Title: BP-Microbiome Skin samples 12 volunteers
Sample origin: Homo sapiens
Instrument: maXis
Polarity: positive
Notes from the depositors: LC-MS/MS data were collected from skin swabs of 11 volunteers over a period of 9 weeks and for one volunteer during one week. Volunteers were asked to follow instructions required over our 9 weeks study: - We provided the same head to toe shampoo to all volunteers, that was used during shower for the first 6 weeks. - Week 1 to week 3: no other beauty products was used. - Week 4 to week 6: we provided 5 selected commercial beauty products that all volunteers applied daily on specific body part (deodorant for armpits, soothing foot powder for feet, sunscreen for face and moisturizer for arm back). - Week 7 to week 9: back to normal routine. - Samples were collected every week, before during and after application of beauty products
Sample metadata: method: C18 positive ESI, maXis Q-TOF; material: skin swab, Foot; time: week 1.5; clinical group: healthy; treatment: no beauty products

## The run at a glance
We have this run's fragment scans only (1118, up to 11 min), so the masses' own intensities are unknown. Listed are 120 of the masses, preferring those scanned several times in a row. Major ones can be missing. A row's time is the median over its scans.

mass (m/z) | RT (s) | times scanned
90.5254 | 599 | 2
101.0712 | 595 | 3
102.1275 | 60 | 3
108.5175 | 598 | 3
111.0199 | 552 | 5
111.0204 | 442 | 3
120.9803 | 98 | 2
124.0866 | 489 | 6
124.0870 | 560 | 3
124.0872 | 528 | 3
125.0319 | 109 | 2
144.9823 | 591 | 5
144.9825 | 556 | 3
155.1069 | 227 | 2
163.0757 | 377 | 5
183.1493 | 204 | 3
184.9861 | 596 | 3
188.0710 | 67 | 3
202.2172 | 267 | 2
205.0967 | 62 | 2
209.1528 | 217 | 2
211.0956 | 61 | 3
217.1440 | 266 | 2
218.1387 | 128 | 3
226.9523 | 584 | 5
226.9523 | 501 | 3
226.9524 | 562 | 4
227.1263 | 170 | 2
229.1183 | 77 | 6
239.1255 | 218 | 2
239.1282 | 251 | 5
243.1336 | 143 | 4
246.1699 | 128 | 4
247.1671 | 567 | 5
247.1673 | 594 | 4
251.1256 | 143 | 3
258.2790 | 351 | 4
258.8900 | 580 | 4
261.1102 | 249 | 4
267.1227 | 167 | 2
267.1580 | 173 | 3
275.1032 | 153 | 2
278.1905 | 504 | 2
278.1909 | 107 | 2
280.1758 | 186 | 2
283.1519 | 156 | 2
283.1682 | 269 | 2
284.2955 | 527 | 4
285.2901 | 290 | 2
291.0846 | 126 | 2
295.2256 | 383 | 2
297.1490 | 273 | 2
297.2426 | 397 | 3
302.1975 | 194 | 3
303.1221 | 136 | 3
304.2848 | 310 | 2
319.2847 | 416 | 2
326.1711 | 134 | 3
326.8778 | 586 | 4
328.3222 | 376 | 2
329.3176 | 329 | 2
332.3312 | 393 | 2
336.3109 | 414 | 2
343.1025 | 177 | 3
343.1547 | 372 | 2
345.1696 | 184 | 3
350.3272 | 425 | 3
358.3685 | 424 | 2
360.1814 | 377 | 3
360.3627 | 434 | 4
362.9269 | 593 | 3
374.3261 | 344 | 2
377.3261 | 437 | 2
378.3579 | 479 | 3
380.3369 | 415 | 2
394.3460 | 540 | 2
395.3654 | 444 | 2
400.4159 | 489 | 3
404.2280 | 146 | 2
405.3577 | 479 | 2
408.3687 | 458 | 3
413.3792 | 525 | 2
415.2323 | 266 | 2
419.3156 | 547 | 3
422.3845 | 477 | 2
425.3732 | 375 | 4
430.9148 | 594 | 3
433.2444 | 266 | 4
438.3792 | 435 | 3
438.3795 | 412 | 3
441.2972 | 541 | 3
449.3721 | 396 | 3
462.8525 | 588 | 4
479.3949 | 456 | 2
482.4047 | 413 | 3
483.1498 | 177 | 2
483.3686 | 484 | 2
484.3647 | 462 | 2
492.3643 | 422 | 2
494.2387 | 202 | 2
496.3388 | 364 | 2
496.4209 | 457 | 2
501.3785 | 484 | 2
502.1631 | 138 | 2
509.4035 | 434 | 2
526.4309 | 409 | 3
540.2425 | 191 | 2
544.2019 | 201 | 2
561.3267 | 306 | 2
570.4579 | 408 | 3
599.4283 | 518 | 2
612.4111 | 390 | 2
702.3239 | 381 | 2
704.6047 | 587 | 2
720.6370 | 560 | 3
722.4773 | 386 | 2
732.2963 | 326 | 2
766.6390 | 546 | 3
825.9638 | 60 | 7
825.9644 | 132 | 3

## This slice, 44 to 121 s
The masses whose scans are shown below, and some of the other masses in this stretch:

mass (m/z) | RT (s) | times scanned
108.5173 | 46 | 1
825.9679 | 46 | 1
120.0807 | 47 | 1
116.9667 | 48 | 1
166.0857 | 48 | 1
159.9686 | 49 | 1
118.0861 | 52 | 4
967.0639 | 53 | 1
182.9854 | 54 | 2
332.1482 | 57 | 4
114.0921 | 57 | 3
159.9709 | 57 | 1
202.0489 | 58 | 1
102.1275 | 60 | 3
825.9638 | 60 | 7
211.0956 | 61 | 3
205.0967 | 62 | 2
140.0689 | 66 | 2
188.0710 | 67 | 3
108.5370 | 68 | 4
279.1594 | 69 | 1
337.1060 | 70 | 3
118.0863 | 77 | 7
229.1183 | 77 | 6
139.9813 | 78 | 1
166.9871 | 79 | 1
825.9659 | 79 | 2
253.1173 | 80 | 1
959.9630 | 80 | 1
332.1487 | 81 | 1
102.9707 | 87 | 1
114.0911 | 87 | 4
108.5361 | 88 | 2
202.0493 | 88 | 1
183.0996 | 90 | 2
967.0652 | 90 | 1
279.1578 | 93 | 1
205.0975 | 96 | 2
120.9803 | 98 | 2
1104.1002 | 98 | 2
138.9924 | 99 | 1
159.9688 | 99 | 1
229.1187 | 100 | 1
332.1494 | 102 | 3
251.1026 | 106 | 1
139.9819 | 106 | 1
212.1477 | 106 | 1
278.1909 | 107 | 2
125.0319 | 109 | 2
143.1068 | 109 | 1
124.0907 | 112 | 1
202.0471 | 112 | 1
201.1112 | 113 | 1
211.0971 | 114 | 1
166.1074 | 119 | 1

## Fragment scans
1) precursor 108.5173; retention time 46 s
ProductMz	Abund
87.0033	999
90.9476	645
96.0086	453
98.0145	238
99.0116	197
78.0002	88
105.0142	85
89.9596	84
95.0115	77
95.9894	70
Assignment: Not annotated.

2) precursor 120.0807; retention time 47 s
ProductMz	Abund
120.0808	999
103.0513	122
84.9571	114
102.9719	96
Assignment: Tentative composition C8H10N+.

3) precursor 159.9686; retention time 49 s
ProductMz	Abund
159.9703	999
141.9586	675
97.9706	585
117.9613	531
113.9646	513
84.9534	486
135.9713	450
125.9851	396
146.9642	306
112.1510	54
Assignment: Tentative composition C4H2NO4S+. This scan alone may not settle the call.

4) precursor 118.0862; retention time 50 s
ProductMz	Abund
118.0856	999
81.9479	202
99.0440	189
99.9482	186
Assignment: Tentative composition C5H12NO2+.

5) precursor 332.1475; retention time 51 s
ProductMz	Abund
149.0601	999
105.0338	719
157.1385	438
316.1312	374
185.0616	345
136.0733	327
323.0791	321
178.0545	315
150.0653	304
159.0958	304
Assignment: Ion formula C18H22NO5+; adduct and structure open. This scan alone may not settle the call. Some main peaks are unassigned, so the spectrum may be mixed.

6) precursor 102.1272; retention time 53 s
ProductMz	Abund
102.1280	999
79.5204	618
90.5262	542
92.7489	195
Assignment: Tentative composition C6H16N+. This scan alone may not settle the call.

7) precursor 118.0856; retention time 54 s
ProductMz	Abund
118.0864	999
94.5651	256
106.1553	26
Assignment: Tentative composition C5H12NO2+. This scan alone may not settle the call.

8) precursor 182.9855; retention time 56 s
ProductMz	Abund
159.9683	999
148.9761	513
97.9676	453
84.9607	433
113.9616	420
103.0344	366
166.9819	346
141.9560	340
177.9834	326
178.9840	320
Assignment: Likely inorganic or metal-containing ion. This scan alone may not settle the call.

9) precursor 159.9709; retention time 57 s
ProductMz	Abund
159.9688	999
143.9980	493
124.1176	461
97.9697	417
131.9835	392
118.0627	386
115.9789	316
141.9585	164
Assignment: Tentative composition C4H2NO4S+. This scan alone may not settle the call.

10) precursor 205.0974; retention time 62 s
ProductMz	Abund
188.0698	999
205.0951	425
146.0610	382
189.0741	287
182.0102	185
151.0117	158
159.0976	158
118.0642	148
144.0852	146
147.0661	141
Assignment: C11H13N2O2+; most likely C11H12N2O2 as [M+H]+. No structure assigned.

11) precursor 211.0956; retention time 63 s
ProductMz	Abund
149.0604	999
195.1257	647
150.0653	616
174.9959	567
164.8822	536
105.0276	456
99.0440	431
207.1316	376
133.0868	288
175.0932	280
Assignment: Tentative composition C11H15O4+. This scan alone may not settle the call. Some main peaks are unassigned, so the spectrum may be mixed.

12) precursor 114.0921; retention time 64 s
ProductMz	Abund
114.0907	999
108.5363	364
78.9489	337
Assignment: Ion formula C6H12NO+; adduct and structure open. This scan alone may not settle the call.

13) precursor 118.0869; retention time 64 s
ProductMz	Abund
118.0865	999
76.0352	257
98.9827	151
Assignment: Tentative composition C5H12NO2+. This scan alone may not settle the call.

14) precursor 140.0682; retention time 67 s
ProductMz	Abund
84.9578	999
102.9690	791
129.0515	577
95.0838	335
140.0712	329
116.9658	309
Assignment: Tentative composition C5H11NNaO2+. Another ion of the same compound would help confirm this. Some main peaks are unassigned, so the spectrum may be mixed.

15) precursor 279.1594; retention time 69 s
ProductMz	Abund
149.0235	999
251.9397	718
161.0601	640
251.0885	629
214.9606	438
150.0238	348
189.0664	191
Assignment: Ion formula C16H23O4+; adduct and structure open.

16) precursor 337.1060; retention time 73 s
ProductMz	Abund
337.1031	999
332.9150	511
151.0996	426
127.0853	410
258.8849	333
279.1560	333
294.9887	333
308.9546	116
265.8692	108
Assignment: Tentative composition C18H18NaO5+. Another ion of the same compound would help confirm this. Some main peaks are unassigned, so the spectrum may be mixed.

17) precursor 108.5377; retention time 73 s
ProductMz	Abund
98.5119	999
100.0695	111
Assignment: Likely inorganic or metal-containing ion. This scan alone may not settle the call.

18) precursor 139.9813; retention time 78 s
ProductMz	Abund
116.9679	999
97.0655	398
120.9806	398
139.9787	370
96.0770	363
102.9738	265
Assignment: Likely inorganic or metal-containing ion. This scan alone may not settle the call.

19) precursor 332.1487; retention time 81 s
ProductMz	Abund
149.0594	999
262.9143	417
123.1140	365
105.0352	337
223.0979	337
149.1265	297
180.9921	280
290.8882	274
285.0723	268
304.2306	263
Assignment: Ion formula C18H22NO5+; adduct and structure open. This scan alone may not settle the call. Some main peaks are unassigned, so the spectrum may be mixed.

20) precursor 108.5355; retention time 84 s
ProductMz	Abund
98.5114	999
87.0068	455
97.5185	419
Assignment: Likely inorganic or metal-containing ion. This scan alone may not settle the call.

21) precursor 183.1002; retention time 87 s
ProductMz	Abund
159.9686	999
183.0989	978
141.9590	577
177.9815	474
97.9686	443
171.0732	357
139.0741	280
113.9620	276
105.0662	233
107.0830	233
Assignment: Likely inorganic or metal-containing ion. This scan alone may not settle the call.

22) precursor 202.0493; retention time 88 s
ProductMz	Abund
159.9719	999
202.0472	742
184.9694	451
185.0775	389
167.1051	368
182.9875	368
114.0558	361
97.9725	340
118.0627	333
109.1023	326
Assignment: Fragments with one fitting formula: 114.0558 C5H8NO2+.

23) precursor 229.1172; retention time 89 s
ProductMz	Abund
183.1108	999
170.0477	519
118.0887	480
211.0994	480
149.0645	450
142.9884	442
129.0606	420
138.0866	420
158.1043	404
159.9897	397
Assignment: Ion formula C10H17N2O4+; adduct and structure open. This scan alone may not settle the call. Some main peaks are unassigned, so the spectrum may be mixed.

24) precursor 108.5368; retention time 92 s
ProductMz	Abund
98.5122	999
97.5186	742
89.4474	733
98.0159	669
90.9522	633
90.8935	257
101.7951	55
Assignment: Likely inorganic or metal-containing ion. This scan alone may not settle the call.

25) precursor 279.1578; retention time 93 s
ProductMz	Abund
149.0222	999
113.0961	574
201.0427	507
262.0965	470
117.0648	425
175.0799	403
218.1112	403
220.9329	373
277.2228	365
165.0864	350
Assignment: Ion formula C16H23O4+; adduct and structure open. This scan alone may not settle the call. Some main peaks are unassigned, so the spectrum may be mixed.

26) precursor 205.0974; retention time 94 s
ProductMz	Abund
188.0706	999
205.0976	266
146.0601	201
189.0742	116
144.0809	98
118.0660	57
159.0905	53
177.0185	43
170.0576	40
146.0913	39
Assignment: Likely Tryptophan, NC(Cc1c[nH]c2ccccc12)C(=O)O (C11H12N2O2, [M+H]+).
Peak formulas, by exact mass:
118.0660 C8H8N+ from *c1c[nH]c2ccccc12
144.0809 C10H10N+ loss of CH3NO2
146.0601 C9H8NO+ loss of C2H5NO
159.0905 C10H11N2+ tryptophan immonium
188.0706 C11H10NO2+ loss of NH3
205.0976 precursor
Possible structures for C11H12N2O2 [M+H]+ (probability):
Tryptophan, NC(Cc1c[nH]c2ccccc12)C(=O)O: 82%
not listed: 18%

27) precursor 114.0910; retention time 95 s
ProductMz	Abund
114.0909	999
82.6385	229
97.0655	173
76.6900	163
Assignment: Ion formula C6H12NO+; adduct and structure open. This scan alone may not settle the call.

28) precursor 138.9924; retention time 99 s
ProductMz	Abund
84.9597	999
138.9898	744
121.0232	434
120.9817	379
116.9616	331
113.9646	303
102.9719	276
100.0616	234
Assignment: Probably not a sample metabolite as such: calcium adduct ion, CaCH7O5+.

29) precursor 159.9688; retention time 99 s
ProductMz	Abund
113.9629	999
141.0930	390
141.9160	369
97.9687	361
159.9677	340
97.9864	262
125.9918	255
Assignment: Tentative composition C4H2NO4S+. This scan alone may not settle the call.
Peak formulas, by exact mass:
97.9687 C3NOS+ loss of CH2O3
97.9864 C3NO3+ loss of CH2OS
113.9629 C3NO2S+ loss of CH2O2

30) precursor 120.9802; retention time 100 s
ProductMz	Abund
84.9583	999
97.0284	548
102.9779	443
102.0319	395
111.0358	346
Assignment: Likely inorganic or metal-containing ion. This scan alone may not settle the call.

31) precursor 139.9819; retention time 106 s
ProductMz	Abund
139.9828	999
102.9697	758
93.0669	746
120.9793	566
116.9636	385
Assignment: Likely inorganic or metal-containing ion.

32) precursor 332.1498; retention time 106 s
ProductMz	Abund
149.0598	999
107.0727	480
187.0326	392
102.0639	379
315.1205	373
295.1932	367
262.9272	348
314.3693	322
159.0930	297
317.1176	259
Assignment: Ion formula C18H22NO5+; adduct and structure open. This scan alone may not settle the call. Some main peaks are unassigned, so the spectrum may be mixed.

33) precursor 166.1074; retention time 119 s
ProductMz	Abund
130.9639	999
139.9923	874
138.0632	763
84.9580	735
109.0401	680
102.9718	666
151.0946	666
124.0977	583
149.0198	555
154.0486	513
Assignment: Tentative composition C6H16NO4+. The call may need more than this one scan. Some main peaks are unassigned, so the spectrum may be mixed.

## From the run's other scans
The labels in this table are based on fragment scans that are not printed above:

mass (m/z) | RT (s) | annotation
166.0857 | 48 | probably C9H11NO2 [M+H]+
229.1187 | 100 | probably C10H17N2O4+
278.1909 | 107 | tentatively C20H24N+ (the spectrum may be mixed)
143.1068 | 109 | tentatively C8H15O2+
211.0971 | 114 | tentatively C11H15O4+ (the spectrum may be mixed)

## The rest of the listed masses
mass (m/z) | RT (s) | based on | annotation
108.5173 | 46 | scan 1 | unknown
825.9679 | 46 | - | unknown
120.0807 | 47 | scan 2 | tentatively C8H10N+
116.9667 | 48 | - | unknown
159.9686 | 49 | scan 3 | tentatively C4H2NO4S+
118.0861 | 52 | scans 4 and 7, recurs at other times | tentatively C5H12NO2+ (perhaps background, or a peak's tail)
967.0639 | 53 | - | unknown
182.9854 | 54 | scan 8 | probably an inorganic or metal-containing ion
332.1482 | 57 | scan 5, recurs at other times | probably C18H22NO5+ (the spectrum may be mixed) (perhaps background, or a peak's tail)
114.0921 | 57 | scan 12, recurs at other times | probably C6H12NO+ (perhaps background, or a peak's tail)
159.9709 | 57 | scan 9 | tentatively C4H2NO4S+
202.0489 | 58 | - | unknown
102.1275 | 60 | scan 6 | tentatively C6H16N+
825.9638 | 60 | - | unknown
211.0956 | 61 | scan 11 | tentatively C11H15O4+ (the spectrum may be mixed)
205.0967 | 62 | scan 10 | probably C11H12N2O2 [M+H]+
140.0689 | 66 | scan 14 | tentatively C5H11NNaO2+ (the spectrum may be mixed)
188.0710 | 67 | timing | probably [M+H-NH3]+ of the molecule that gives 205.0967 (C11H12N2O2)
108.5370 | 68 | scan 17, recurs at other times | probably an inorganic or metal-containing ion (perhaps background, or a peak's tail)
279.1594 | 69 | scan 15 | probably C16H23O4+
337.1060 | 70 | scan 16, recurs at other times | tentatively C18H18NaO5+ (the spectrum may be mixed) (perhaps background, or a peak's tail)
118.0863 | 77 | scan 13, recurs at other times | tentatively C5H12NO2+ (perhaps background, or a peak's tail)
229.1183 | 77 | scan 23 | probably C10H17N2O4+ (the spectrum may be mixed)
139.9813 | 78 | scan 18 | probably an inorganic or metal-containing ion
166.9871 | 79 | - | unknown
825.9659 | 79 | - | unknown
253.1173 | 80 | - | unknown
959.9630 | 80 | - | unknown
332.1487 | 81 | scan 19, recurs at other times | probably C18H22NO5+ (the spectrum may be mixed) (perhaps background, or a peak's tail)
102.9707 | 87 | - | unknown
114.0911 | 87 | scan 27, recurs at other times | probably C6H12NO+ (perhaps background, or a peak's tail)
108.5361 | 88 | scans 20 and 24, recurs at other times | probably an inorganic or metal-containing ion (perhaps background, or a peak's tail)
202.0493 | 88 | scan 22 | unknown
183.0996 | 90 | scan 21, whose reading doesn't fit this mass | unknown
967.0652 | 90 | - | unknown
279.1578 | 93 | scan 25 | probably C16H23O4+ (the spectrum may be mixed)
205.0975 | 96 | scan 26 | likely Tryptophan, C11H12N2O2 [M+H]+
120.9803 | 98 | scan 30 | probably an inorganic or metal-containing ion
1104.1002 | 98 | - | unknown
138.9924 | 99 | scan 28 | probably a calcium adduct ion
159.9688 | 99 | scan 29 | tentatively C4H2NO4S+
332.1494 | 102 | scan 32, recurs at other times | probably C18H22NO5+ (the spectrum may be mixed) (perhaps background, or a peak's tail)
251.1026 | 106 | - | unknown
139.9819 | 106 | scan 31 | probably an inorganic or metal-containing ion
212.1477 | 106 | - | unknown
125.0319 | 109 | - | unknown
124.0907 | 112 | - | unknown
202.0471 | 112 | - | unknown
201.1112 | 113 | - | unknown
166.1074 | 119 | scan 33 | tentatively C6H16NO4+ (the spectrum may be mixed)

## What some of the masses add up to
- At 62 s, 2 masses probably come from one molecule, C11H12N2O2: 205.0967 [M+H]+ and 188.0710 [M+H-NH3]+.